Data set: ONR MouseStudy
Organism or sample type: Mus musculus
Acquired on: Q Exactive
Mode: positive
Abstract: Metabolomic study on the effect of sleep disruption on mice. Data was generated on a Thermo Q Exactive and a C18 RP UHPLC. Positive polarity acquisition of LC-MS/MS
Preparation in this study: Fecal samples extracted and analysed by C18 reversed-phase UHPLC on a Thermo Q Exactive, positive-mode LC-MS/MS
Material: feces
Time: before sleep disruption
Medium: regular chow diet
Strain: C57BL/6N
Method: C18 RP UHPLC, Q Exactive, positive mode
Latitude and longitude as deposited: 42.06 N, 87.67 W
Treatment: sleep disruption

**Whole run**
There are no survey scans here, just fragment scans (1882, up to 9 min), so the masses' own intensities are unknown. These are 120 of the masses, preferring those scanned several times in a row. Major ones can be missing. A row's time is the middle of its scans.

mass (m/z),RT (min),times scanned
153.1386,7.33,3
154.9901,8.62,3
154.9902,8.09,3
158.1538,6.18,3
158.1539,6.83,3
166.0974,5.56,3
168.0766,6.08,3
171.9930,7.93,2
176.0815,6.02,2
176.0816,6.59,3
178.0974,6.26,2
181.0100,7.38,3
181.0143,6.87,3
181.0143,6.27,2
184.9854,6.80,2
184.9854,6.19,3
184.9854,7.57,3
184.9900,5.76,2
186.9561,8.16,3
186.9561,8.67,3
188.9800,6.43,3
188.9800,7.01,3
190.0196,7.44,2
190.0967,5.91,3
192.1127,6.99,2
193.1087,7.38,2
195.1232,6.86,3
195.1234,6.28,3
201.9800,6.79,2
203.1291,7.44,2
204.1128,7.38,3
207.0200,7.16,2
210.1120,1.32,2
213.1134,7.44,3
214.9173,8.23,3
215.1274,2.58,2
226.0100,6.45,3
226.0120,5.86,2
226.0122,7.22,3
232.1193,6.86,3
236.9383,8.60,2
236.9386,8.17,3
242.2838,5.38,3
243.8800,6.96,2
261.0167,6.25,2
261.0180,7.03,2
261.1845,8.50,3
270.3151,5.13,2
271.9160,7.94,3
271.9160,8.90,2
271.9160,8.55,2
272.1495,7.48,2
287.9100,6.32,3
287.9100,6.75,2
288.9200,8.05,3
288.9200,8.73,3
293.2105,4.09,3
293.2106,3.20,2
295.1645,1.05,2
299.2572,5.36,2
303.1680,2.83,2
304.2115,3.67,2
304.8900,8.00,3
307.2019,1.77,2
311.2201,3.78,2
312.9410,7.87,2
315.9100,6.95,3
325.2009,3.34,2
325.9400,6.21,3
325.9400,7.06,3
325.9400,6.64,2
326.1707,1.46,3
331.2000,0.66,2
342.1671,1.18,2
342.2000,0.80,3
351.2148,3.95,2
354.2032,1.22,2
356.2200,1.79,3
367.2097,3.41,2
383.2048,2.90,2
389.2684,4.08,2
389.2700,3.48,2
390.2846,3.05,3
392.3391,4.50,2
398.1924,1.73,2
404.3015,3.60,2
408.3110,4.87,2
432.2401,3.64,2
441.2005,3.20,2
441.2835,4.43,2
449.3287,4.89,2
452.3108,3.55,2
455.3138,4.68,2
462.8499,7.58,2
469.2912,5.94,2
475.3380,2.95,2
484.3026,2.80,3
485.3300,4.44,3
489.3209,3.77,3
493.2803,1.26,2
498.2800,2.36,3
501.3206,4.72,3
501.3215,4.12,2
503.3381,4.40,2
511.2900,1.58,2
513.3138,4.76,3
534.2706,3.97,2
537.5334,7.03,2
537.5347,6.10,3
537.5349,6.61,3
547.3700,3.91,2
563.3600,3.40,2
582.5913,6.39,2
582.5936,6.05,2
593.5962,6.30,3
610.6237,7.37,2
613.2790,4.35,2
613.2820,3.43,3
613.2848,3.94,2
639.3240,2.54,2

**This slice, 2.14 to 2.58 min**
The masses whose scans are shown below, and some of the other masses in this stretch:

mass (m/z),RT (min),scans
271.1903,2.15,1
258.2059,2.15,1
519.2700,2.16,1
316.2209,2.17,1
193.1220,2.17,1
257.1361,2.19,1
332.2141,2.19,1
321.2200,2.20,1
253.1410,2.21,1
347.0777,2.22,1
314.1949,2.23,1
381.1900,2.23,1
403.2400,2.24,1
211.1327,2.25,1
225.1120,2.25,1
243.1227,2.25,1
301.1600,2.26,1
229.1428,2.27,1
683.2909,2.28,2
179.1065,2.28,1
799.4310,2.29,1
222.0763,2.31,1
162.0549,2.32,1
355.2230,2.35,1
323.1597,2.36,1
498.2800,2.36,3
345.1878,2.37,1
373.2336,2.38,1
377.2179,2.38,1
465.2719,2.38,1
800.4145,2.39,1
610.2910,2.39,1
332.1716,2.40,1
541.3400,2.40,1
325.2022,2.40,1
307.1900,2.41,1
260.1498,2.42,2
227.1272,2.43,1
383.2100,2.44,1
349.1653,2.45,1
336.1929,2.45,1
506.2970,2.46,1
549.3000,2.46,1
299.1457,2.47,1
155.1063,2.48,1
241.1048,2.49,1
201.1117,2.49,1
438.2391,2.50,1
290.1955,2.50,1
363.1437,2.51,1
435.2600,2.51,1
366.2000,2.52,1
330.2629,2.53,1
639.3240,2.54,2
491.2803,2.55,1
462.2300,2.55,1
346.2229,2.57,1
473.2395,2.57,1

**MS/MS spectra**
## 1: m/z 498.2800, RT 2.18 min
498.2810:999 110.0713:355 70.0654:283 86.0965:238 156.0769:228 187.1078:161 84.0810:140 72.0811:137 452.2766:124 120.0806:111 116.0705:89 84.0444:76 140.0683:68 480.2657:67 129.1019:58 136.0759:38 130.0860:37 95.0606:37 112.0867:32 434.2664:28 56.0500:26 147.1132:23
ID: Mass differences fit CH2O2 to 452.2766. Ranked ion formulas (unconfirmed): C24H40N3O8+, score 0.64. The first would be C24H39N3O8 as [M+H]+. Under C24H40N3O8+: assigned product ions: 452.2766 C23H38N3O6+, 434.2664 C23H36N3O5+, 187.1078 C8H15N2O3+, 156.0769 C6H10N3O2+, 147.1132 C6H15N2O2+, 136.0759 C8H10NO+, 130.0860 C6H12NO2+, 129.1019 C6H13N2O+, 120.0806 C8H10N+, 116.0705 C5H10NO2+, 112.0867 C5H10N3+, 110.0713 C5H8N3+, 95.0606 C5H7N2+, 86.0965 C5H12N+, 84.0810 C5H10N+, 84.0444 C4H6NO+, 72.0811 C4H10N+, 70.0654 C4H8N+, 56.0500 C3H6N+. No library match.

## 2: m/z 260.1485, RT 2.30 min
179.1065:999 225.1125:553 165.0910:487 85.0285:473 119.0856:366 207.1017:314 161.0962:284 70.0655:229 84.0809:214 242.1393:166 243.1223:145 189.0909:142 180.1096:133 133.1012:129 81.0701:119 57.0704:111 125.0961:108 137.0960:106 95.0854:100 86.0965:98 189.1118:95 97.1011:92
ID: Level 3: CAR 5:1;O | C12H21NO5 | [M+H]+.
Fragment ions: 57.0704: C4H9+; 70.0655: C4H8N+; 81.0701: C6H9+; 84.0809: C5H10N+; 85.0285: C4H5O2+; 86.0965: C5H12N+; 95.0854: C7H11+; 97.1011: C7H13+; 119.0856: C9H11+; 125.0961: C8H13O+; 133.1012: C10H13+; 137.0960: C9H13O+; 161.0962: C11H13O+; 165.0910: C10H13O2+; 179.1065: C11H15O2+; 189.0909: C12H13O2+; 189.1118: C9H17O4+ (C3H5NO lost); 207.1017: C12H15O3+ (2 H2O + NH3 lost); 225.1125: C12H17O4+ (H2O + NH3 lost); 242.1393: C12H20NO4+ (H2O lost); 243.1223: C12H19O5+ (NH3 lost)

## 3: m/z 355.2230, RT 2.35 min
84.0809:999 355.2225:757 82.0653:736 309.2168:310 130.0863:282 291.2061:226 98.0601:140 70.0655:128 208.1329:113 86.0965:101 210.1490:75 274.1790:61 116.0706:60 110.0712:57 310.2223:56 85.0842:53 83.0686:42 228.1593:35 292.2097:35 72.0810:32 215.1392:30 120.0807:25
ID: Tentative composition C18H31N2O5+. A better scan would help confirm this.
Fragment ions: 70.0655: C4H8N+; 82.0653: C5H8N+; 84.0809: C5H10N+; 86.0965: C5H12N+; 98.0601: C5H8NO+; 116.0706: C5H10NO2+; 130.0863: C6H12NO2+; 208.1329: C12H18NO2+; 210.1490: C12H20NO2+; 274.1790: C17H24NO2+; 291.2061: C17H27N2O2+ (CH2O2 + H2O lost); 309.2168: C17H29N2O3+ (CH2O2 lost); 355.2225: precursor

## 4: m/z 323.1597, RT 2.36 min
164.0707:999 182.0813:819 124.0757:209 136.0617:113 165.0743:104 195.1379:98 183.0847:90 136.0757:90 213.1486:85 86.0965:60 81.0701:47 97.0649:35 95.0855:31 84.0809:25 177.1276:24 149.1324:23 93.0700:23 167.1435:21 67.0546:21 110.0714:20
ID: Tentative composition C16H23N2O5+.
Fragment ions: 81.0701: C6H9+; 86.0965: C5H12N+; 124.0757: C7H10NO+; 136.0617: C4H10NO4+; 136.0757: C8H10NO+; 164.0707: C9H10NO2+; 182.0813: C9H12NO3+; 195.1379: C12H19O2+; 213.1486: C12H21O3+

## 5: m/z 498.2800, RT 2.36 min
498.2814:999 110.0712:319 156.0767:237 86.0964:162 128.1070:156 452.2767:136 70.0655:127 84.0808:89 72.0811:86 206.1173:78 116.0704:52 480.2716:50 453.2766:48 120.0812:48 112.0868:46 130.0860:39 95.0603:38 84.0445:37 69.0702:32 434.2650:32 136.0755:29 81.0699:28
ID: Mass differences fit H2O to 480.2716, CH2O2 to 452.2767, CH2O2 + H2O to 434.2650. Fragments with one fitting formula: 120.0812 C8H10N+, 116.0704 C5H10NO2+, 95.0603 C5H7N2+, 86.0964 C5H12N+, 84.0808 C5H10N+, 84.0445 C4H6NO+, 81.0699 C6H9+, 72.0811 C4H10N+, 70.0655 C4H8N+, 69.0702 C5H9+. Commonly read as 120.0812 (phenylalanine immonium), 86.0964 (leucine or isoleucine immonium), 84.0808 (lysine or pipecolate immonium), though other structures fit. Ranked ion formulas (unconfirmed): C24H40N3O8+, score 0.45. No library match.

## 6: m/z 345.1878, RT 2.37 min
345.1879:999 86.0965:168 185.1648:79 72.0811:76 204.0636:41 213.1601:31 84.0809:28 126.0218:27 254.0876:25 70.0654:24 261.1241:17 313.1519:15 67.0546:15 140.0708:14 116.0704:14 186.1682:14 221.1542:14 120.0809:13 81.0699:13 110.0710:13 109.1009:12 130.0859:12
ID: Fragments with one fitting formula: 120.0809 C8H10N+, 116.0704 C5H10NO2+, 109.1009 C8H13+, 86.0965 C5H12N+, 84.0809 C5H10N+, 81.0699 C6H9+, 72.0811 C4H10N+, 70.0654 C4H8N+, 67.0546 C5H7+. Commonly read as 86.0965 (leucine or isoleucine immonium), 84.0809 (lysine or pipecolate immonium), though other structures fit. No formula scored well. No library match.

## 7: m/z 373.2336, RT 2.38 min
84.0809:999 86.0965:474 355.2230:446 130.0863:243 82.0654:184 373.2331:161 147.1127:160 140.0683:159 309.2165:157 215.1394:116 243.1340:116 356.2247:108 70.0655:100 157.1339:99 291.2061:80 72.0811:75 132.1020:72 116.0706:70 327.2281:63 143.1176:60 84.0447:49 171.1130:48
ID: Tentative composition C18H33N2O6+.
Fragment ions: 70.0655: C4H8N+; 72.0811: C4H10N+; 82.0654: C5H8N+; 84.0447: C4H6NO+; 84.0809: C5H10N+; 86.0965: C5H12N+; 116.0706: C5H10NO2+; 130.0863: C6H12NO2+; 132.1020: C6H14NO2+; 143.1176: C7H15N2O+; 147.1127: C6H15N2O2+; 157.1339: C8H17N2O+; 171.1130: C8H15N2O2+; 215.1394: C10H19N2O3+; 243.1340: C11H19N2O4+; 291.2061: C17H27N2O2+; 309.2165: C17H29N2O3+ (CH2O2 + H2O lost); 327.2281: C17H31N2O4+ (CH2O2 lost); 355.2230: C18H31N2O5+ (H2O lost); 373.2331: precursor

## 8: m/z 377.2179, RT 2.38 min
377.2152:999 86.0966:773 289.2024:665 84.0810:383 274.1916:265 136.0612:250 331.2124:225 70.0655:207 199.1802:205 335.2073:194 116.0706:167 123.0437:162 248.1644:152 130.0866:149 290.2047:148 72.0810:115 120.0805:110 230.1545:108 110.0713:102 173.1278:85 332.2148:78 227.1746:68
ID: Tentative composition C19H29N4O4+. This ion alone may not settle the call.
Fragment ions: 70.0655: C4H8N+; 72.0810: C4H10N+; 84.0810: C5H10N+; 86.0966: C5H12N+; 110.0713: C5H8N3+; 116.0706: C5H10NO2+; 120.0805: C8H10N+; 123.0437: C7H7O2+; 130.0866: C6H12NO2+; 136.0612: C4H10NO4+; 173.1278: C8H17N2O2+; 199.1802: C11H23N2O+; 227.1746: C12H23N2O2+; 230.1545: C15H20NO+; 248.1644: C15H22NO2+; 274.1916: C16H24N3O+; 289.2024: C16H25N4O+ (C3H4O3 lost); 331.2124: C18H27N4O2+ (CH2O2 lost); 335.2073: C17H27N4O3+ (C2H2O lost); 377.2152: precursor

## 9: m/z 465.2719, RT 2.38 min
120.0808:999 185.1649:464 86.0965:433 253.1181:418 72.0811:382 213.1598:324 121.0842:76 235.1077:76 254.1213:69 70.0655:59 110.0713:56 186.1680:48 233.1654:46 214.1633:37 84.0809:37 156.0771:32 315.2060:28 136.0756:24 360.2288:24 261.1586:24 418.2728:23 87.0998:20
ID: Composition C23H37N4O6+; not identified further.
Fragment ions: 70.0655: C4H8N+; 72.0811: C4H10N+; 86.0965: C5H12N+; 110.0713: C5H8N3+; 120.0808: C8H10N+; 185.1649: C10H21N2O+; 213.1598: C11H21N2O2+; 233.1654: C14H21N2O+; 235.1077: C12H15N2O3+; 253.1181: C12H17N2O4+

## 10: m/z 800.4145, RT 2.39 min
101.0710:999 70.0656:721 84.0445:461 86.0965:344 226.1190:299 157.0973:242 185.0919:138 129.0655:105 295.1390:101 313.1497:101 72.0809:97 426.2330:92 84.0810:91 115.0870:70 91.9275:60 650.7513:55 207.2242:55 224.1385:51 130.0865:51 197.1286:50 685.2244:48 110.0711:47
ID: Ion C34H58N9O13+, likely [M+H]+ of C34H57N9O13; structure open.
Fragment ions: 70.0656: C4H8N+; 72.0809: C4H10N+; 84.0445: C4H6NO+; 84.0810: C5H10N+; 86.0965: C5H12N+; 101.0710: C4H9N2O+; 110.0711: C5H8N3+; 115.0870: C5H11N2O+; 129.0655: C5H9N2O2+; 130.0865: C6H12NO2+; 157.0973: C7H13N2O2+; 185.0919: C8H13N2O3+; 197.1286: C10H17N2O2+; 226.1190: C10H16N3O3+

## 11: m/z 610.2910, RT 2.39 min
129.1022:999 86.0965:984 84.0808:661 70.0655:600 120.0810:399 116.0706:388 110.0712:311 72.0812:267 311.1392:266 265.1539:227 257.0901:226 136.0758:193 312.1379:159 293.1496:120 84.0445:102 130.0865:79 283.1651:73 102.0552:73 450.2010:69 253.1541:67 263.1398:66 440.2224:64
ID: Tentative composition C27H45N3NaO11+. This ion alone may not settle the call.
Fragment ions: 70.0655: C4H8N+; 72.0812: C4H10N+; 84.0445: C4H6NO+; 84.0808: C5H10N+; 86.0965: C5H12N+; 102.0552: C4H8NO2+; 110.0712: C5H8N3+; 116.0706: C5H10NO2+; 120.0810: C8H10N+; 129.1022: C6H13N2O+; 130.0865: C6H12NO2+; 136.0758: C8H10NO+

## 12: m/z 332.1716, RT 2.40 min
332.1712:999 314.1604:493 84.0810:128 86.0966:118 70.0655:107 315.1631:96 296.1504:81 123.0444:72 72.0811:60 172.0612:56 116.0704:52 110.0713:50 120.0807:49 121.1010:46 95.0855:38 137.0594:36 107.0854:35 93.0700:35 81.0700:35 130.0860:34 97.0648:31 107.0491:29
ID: Mass differences fit H2O to 314.1604, 2 H2O to 296.1504. Ranked ion formulas (unconfirmed): C15H26NO7+, score 0.82. The first would be C15H25NO7 as [M+H]+. Under C15H26NO7+: peaks explained: 314.1604 C15H24NO6+, 296.1504 C15H22NO5+, 172.0612 C7H10NO4+, 137.0594 C8H9O2+, 130.0860 C6H12NO2+, 123.0444 C7H7O2+, 120.0807 C8H10N+, 116.0704 C5H10NO2+, 107.0854 C8H11+, 107.0491 C7H7O+, 97.0648 C6H9O+, 95.0855 C7H11+, 93.0700 C7H9+, 86.0966 C5H12N+, 84.0810 C5H10N+, 81.0700 C6H9+, 72.0811 C4H10N+, 70.0655 C4H8N+. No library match.

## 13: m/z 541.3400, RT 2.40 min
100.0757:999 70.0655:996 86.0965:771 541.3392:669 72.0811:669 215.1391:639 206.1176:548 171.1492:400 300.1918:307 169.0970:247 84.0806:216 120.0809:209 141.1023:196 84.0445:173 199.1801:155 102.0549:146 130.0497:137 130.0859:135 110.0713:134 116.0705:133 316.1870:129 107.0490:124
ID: Ion C30H45N4O5+, likely [M+H]+ of C30H44N4O5; structure open. A better scan would help confirm this.
Candidates for C30H44N4O5 [M+H]+, with the chance of each: 14% CC(=O)NCCCNCCCCN(CCCNC(=O)CCc1ccc(O)cc1)C(=O)CCc1ccc(O)cc1 (in silico); 86% none of these
Fragment ions: 70.0655: C4H8N+; 72.0811: C4H10N+; 84.0445: C4H6NO+; 84.0806: C5H10N+; 86.0965: C5H12N+; 100.0757: C5H10NO+; 102.0549: C4H8NO2+; 107.0490: C7H7O+; 110.0713: C5H8N3+; 116.0705: C5H10NO2+; 120.0809: C8H10N+; 130.0497: C5H8NO3+; 130.0859: C6H12NO2+; 141.1023: C7H13N2O+; 169.0970: C8H13N2O2+; 171.1492: C9H19N2O+; 199.1801: C11H23N2O+; 206.1176: C12H16NO2+; 215.1391: C10H19N2O3+; 300.1918: C14H26N3O4+; 316.1870: C14H26N3O5+; 541.3392: precursor

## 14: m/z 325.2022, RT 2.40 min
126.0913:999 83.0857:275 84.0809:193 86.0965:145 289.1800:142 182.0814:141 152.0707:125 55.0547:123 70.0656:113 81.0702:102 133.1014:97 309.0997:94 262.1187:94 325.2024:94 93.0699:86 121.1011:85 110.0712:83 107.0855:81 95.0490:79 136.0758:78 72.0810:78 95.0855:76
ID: Mass differences fit 2 H2O to 289.1800. Fragments with one fitting formula: 133.1014 C10H13+, 107.0855 C8H11+, 95.0855 C7H11+, 93.0699 C7H9+, 86.0965 C5H12N+, 84.0809 C5H10N+, 83.0857 C6H11+, 81.0702 C6H9+, 72.0810 C4H10N+, 70.0656 C4H8N+, 55.0547 C4H7+. Commonly read as 84.0809 (lysine or pipecolate immonium), though other structures fit. No formula scored well. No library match.

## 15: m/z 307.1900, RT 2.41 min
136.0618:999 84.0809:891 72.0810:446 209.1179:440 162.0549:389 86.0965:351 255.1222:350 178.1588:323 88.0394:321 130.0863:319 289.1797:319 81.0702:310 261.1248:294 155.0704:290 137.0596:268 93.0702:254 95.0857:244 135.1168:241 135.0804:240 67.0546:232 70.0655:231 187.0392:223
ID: Mass differences fit H2O to 289.1797. Fragments with one fitting formula: 135.1168 C10H15+, 95.0857 C7H11+, 93.0702 C7H9+, 88.0394 C3H6NO2+, 86.0965 C5H12N+, 84.0809 C5H10N+, 81.0702 C6H9+, 72.0810 C4H10N+, 70.0655 C4H8N+, 67.0546 C5H7+. Commonly read as 86.0965 (leucine or isoleucine immonium), 84.0809 (lysine or pipecolate immonium), 70.0655 (proline immonium), though other structures fit. No formula scored well. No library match.

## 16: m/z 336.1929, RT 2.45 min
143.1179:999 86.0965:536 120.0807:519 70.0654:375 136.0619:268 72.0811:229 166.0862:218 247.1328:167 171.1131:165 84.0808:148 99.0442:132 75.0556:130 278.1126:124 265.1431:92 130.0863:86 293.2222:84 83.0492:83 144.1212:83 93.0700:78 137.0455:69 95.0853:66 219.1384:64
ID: Ion C17H26N3O4+, likely [M+H]+ of C17H25N3O4; structure open.
Candidates for C17H25N3O4 [M+H]+, with the chance of each: 23% Gly-Ile-Phe, CCC(C)C(NC(=O)CN)C(=O)NC(Cc1ccccc1)C(=O)O; 13% Gly-Leu-Phe, CC(C)CC(NC(=O)CN)C(=O)NC(Cc1ccccc1)C(=O)O; 64% none of these
Fragment ions: 70.0654: C4H8N+; 72.0811: C4H10N+; 75.0556: C2H7N2O+; 83.0492: C5H7O+; 84.0808: C5H10N+; 86.0965: C5H12N+; 93.0700: C7H9+; 95.0853: C7H11+; 99.0442: C5H7O2+; 120.0807: C8H10N+; 130.0863: C6H12NO2+; 143.1179: C7H15N2O+; 166.0862: C9H12NO2+; 171.1131: C8H15N2O2+; 219.1384: C14H19O2+; 247.1328: C15H19O3+ (C2H7N3O lost); 265.1431: C15H21O4+ (C2H5N3 lost); 278.1126: C13H16N3O4+ (C4H10 lost)

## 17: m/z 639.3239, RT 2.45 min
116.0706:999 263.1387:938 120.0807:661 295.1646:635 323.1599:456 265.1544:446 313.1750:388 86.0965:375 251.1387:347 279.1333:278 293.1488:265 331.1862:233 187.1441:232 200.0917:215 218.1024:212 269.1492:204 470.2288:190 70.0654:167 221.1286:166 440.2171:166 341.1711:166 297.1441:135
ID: Ion C30H47N4O11+, likely [M+H]+ of C30H46N4O11; structure open.
Candidates for C30H46N4O11 [M+H]+, with the chance of each: 18% CC(C)CC(NC(=O)C(NCC(=O)C(O)C(O)C(O)CO)C(C)O)C(=O)NC(Cc1ccccc1)C(=O)N1CCCC1C(=O)O (in silico); 82% none of these
Fragment ions: 70.0654: C4H8N+; 86.0965: C5H12N+; 116.0706: C5H10NO2+; 120.0807: C8H10N+; 187.1441: C9H19N2O2+; 200.0917: C9H14NO4+; 218.1024: C9H16NO5+; 221.1286: C12H17N2O2+; 251.1387: C13H19N2O3+; 263.1387: C14H19N2O3+; 265.1544: C14H21N2O3+; 269.1492: C13H21N2O4+; 279.1333: C14H19N2O4+; 293.1488: C15H21N2O4+; 295.1646: C15H23N2O4+; 297.1441: C14H21N2O5+; 313.1750: C15H25N2O5+; 323.1599: C16H23N2O5+; 331.1862: C15H27N2O6+; 341.1711: C16H25N2O6+

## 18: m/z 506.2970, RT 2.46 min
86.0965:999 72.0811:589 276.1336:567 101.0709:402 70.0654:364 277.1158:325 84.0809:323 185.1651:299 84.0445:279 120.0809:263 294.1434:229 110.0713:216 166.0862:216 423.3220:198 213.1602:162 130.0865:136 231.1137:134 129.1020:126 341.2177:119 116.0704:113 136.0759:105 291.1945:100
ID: Ion C25H40N5O6+, likely [M+H]+ of C25H39N5O6; structure open.
Candidates for C25H39N5O6 [M+H]+, with the chance of each: 20% CCC(C)C(N)C(=O)NC(C(=O)NC(CCC(N)=O)C(=O)NC(Cc1ccccc1)C(=O)O)C(C)C (in silico); 80% none of these
Fragment ions: 70.0654: C4H8N+; 72.0811: C4H10N+; 84.0445: C4H6NO+; 84.0809: C5H10N+; 86.0965: C5H12N+; 101.0709: C4H9N2O+; 110.0713: C5H8N3+; 116.0704: C5H10NO2+; 120.0809: C8H10N+; 129.1020: C6H13N2O+; 130.0865: C6H12NO2+; 136.0759: C8H10NO+; 166.0862: C9H12NO2+; 185.1651: C10H21N2O+; 213.1602: C11H21N2O2+; 231.1137: C13H15N2O2+; 276.1336: C14H18N3O3+; 277.1158: C9H17N4O6+; 291.1945: C18H27O3+; 294.1434: C14H20N3O4+; 341.2177: C16H29N4O4+

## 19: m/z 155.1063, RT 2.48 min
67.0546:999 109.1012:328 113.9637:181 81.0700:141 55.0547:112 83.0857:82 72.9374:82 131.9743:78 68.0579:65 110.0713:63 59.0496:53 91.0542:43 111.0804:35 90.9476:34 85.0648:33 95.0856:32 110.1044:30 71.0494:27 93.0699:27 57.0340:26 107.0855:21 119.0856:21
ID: Composition C9H15O2+; not identified further. May be an in-source fragment.
Fragment ions: 55.0547: C4H7+; 59.0496: C3H7O+ (C6H8O lost); 67.0546: C5H7+ (C4H8O2 lost); 81.0700: C6H9+ (C3H6O2 lost); 83.0857: C6H11+ (C3H4O2 lost); 91.0542: C7H7+; 109.1012: C8H13+ (CH2O2 lost)

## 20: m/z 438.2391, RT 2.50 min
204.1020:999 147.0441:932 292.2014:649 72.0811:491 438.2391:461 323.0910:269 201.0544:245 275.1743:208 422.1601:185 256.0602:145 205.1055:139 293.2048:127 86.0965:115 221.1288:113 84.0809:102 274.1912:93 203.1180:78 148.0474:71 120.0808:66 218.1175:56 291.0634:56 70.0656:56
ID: Level 3: C25H31N3O4 | [M+H]+ | Dicoumaroyl Spermidine or isomer | O=C(C=Cc1ccc(O)cc1)NCCCCNCCCNC(=O)C=Cc1ccc(O)cc1.
Fragment ions: 72.0811: C4H10N+; 147.0441: C9H7O2+; 203.1180: C12H15N2O+; 204.1020: C12H14NO2+; 221.1288: C12H17N2O2+; 274.1912: C16H24N3O+; 275.1743: C16H23N2O2+; 292.2014: C16H26N3O2+; 438.2391: precursor

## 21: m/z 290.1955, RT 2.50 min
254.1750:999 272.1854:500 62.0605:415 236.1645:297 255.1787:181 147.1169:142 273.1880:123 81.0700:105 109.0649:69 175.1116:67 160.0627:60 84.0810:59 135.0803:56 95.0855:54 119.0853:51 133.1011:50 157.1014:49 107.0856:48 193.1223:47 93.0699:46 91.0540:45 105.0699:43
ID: Ion C14H28NO5+, likely [M+H]+ of C14H27NO5; structure open.
Fragment ions: 62.0605: C2H8NO+; 81.0700: C6H9+; 84.0810: C5H10N+; 91.0540: C7H7+; 93.0699: C7H9+; 95.0855: C7H11+; 105.0699: C8H9+; 107.0856: C8H11+; 109.0649: C7H9O+; 119.0853: C9H11+; 133.1011: C10H13+; 135.0803: C9H11O+; 147.1169: C11H15+; 157.1014: C12H13+; 175.1116: C12H15O+; 193.1223: C12H17O2+; 236.1645: C14H22NO2+ (3 H2O lost); 254.1750: C14H24NO3+ (2 H2O lost); 272.1854: C14H26NO4+ (H2O lost)

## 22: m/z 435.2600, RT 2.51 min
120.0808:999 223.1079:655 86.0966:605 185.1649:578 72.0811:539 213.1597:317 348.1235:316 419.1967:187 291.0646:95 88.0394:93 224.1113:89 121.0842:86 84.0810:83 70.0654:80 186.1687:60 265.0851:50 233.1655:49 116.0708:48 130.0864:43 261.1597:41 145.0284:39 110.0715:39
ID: Ion C22H35N4O5+, likely [M+H]+ of C22H34N4O5; structure open.
Candidates for C22H34N4O5 [M+H]+, with the chance of each: 12% CC(C)CC(NC(=O)C(N)C(C)C)C(=O)NC(Cc1ccccc1)C(=O)NCC(=O)O (in silico); 3% CCC(C)C(NC(=O)C(N)C(C)C)C(=O)NC(Cc1ccccc1)C(=O)NCC(=O)O (in silico); 85% none of these
Fragment ions: 70.0654: C4H8N+; 72.0811: C4H10N+; 84.0810: C5H10N+; 86.0966: C5H12N+; 88.0394: C3H6NO2+; 116.0708: C5H10NO2+; 120.0808: C8H10N+; 130.0864: C6H12NO2+; 185.1649: C10H21N2O+; 213.1597: C11H21N2O2+; 223.1079: C11H15N2O3+; 233.1655: C14H21N2O+; 261.1597: C15H21N2O2+

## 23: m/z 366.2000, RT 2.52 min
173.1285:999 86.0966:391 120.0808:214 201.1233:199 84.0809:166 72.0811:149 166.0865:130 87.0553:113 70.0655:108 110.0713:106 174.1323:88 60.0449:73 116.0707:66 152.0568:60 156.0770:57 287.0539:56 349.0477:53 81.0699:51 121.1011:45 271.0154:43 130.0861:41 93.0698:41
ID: Ion C18H28N3O5+, likely [M+H]+ of C18H27N3O5; structure open. Class: Polypeptides.
Candidates for C18H27N3O5 [M+H]+, with the chance of each: 23% Ser-Ile-Phe, CCC(C)C(NC(=O)C(N)CO)C(=O)NC(Cc1ccccc1)C(=O)O; 13% Ser-Leu-Phe, CC(C)CC(NC(=O)C(N)CO)C(=O)NC(Cc1ccccc1)C(=O)O; 64% none of these
Fragment ions: 60.0449: C2H6NO+; 70.0655: C4H8N+; 72.0811: C4H10N+; 81.0699: C6H9+; 84.0809: C5H10N+; 86.0966: C5H12N+; 87.0553: C3H7N2O+; 93.0698: C7H9+; 110.0713: C5H8N3+; 116.0707: C5H10NO2+; 120.0808: C8H10N+; 130.0861: C6H12NO2+; 152.0568: C4H10NO5+; 156.0770: C6H10N3O2+; 166.0865: C9H12NO2+; 173.1285: C8H17N2O2+; 201.1233: C9H17N2O3+

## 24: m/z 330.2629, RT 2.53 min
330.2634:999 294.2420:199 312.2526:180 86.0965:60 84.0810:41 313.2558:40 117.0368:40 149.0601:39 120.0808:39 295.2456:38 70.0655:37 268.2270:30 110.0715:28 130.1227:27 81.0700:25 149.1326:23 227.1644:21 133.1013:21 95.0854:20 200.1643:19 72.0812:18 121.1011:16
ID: Ion C18H36NO4+, likely [M+H]+ of C18H35NO4; structure open.
Candidates for C18H35NO4 [M+H]+, with the chance of each: 6% CC1NC(CCCCCCCCCC(O)CC(=O)O)CCC1O; 4% CC(O)C1CCC(CCCCCCCCCC(O)CC(=O)O)N1; 90% none of these
Fragment ions: 70.0655: C4H8N+; 72.0812: C4H10N+; 81.0700: C6H9+; 84.0810: C5H10N+; 86.0965: C5H12N+; 95.0854: C7H11+; 120.0808: C8H10N+; 130.1227: C7H16NO+; 133.1013: C10H13+; 149.0601: C9H9O2+; 149.1326: C11H17+; 200.1643: C11H22NO2+; 227.1644: C13H23O3+; 268.2270: C16H30NO2+ (C2H6O2 lost); 294.2420: C18H32NO2+ (2 H2O lost); 312.2526: C18H34NO3+ (H2O lost); 330.2634: precursor

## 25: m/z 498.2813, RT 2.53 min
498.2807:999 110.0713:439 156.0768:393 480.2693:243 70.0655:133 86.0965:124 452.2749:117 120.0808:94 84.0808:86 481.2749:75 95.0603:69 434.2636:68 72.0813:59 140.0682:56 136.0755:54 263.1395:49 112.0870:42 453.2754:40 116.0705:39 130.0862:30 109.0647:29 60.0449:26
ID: Mass differences fit H2O to 480.2693, CH2O2 to 452.2749, CH2O2 + H2O to 434.2636. Fragments with one fitting formula: 120.0808 C8H10N+, 116.0705 C5H10NO2+, 95.0603 C5H7N2+, 86.0965 C5H12N+, 84.0808 C5H10N+, 72.0813 C4H10N+, 70.0655 C4H8N+, 60.0449 C2H6NO+. Commonly read as 120.0808 (phenylalanine immonium), 86.0965 (leucine or isoleucine immonium), 84.0808 (lysine or pipecolate immonium), though other structures fit. Ranked ion formulas (unconfirmed): C24H40N3O8+, score 0.47. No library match.

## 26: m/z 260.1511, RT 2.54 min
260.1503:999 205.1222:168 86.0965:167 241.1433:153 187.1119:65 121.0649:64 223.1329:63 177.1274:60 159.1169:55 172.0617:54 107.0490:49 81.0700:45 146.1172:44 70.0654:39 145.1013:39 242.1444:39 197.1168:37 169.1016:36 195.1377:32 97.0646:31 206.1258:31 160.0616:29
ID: Tentative composition C12H22NO5+. A better scan would help confirm this.
Fragment ions: 81.0700: C6H9+; 97.0646: C6H9O+; 107.0490: C7H7O+; 121.0649: C8H9O+; 145.1013: C11H13+; 160.0616: C6H10NO4+; 172.0617: C7H10NO4+ (C5H12O lost); 197.1168: C11H17O3+ (CH5NO2 lost); 260.1503: precursor

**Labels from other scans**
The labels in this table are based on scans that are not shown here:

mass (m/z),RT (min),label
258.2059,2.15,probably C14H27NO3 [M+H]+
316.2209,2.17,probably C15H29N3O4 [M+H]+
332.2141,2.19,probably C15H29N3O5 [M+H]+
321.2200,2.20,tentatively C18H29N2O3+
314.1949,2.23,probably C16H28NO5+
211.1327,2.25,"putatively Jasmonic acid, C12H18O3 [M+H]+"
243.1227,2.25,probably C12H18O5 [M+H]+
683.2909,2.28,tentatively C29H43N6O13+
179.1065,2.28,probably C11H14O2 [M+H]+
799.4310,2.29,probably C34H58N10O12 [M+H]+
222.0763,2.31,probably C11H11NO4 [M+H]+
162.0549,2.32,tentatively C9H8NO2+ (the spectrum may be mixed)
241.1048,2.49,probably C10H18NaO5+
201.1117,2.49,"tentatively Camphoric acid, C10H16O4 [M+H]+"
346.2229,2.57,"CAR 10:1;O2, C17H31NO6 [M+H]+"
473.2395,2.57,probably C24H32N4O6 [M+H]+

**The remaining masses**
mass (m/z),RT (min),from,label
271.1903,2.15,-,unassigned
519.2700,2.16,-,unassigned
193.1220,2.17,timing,probably [M+H-H2O]+ of the molecule that gives 211.1327 (putatively Jasmonic acid)
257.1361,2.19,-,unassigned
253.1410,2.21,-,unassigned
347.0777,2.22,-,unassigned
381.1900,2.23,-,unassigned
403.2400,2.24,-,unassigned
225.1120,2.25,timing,probably [M+H-H2O]+ of the molecule that gives 243.1227 (C12H18O5)
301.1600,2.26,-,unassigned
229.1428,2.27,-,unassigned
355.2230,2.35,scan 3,tentatively C18H31N2O5+
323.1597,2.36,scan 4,tentatively C16H23N2O5+
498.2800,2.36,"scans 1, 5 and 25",unassigned
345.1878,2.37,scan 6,unassigned
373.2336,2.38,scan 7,tentatively C18H33N2O6+
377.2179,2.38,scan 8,tentatively C19H29N4O4+
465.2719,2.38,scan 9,C23H37N4O6+
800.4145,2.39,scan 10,probably C34H57N9O13 [M+H]+
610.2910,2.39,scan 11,tentatively C27H45N3NaO11+
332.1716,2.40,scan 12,unassigned
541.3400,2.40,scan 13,probably C30H44N4O5 [M+H]+
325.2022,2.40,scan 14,unassigned
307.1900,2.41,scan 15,unassigned
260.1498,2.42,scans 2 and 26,"CAR 5:1;O, C12H21NO5 [M+H]+"
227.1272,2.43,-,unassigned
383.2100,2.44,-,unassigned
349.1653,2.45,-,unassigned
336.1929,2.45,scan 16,probably C17H25N3O4 [M+H]+
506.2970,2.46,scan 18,probably C25H39N5O6 [M+H]+
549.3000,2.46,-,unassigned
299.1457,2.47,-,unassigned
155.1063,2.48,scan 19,C9H15O2+
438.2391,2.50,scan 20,"tentatively Dicoumaroyl Spermidine or an isomer, C25H31N3O4 [M+H]+"
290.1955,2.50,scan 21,probably C14H27NO5 [M+H]+
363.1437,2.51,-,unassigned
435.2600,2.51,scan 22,probably C22H34N4O5 [M+H]+
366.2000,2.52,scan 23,probably C18H27N3O5 [M+H]+
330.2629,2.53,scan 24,probably C18H35NO4 [M+H]+
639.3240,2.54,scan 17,probably C30H46N4O11 [M+H]+
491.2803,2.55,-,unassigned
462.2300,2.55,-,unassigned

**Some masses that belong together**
- At 2.25 min, 2 masses probably come from one molecule, putatively Jasmonic acid (C12H18O3): 211.1327 [M+H]+ and 193.1220 [M+H-H2O]+.
- At 2.25 min, 2 masses probably come from one molecule, C12H18O5: 243.1227 [M+H]+ and 225.1120 [M+H-H2O]+.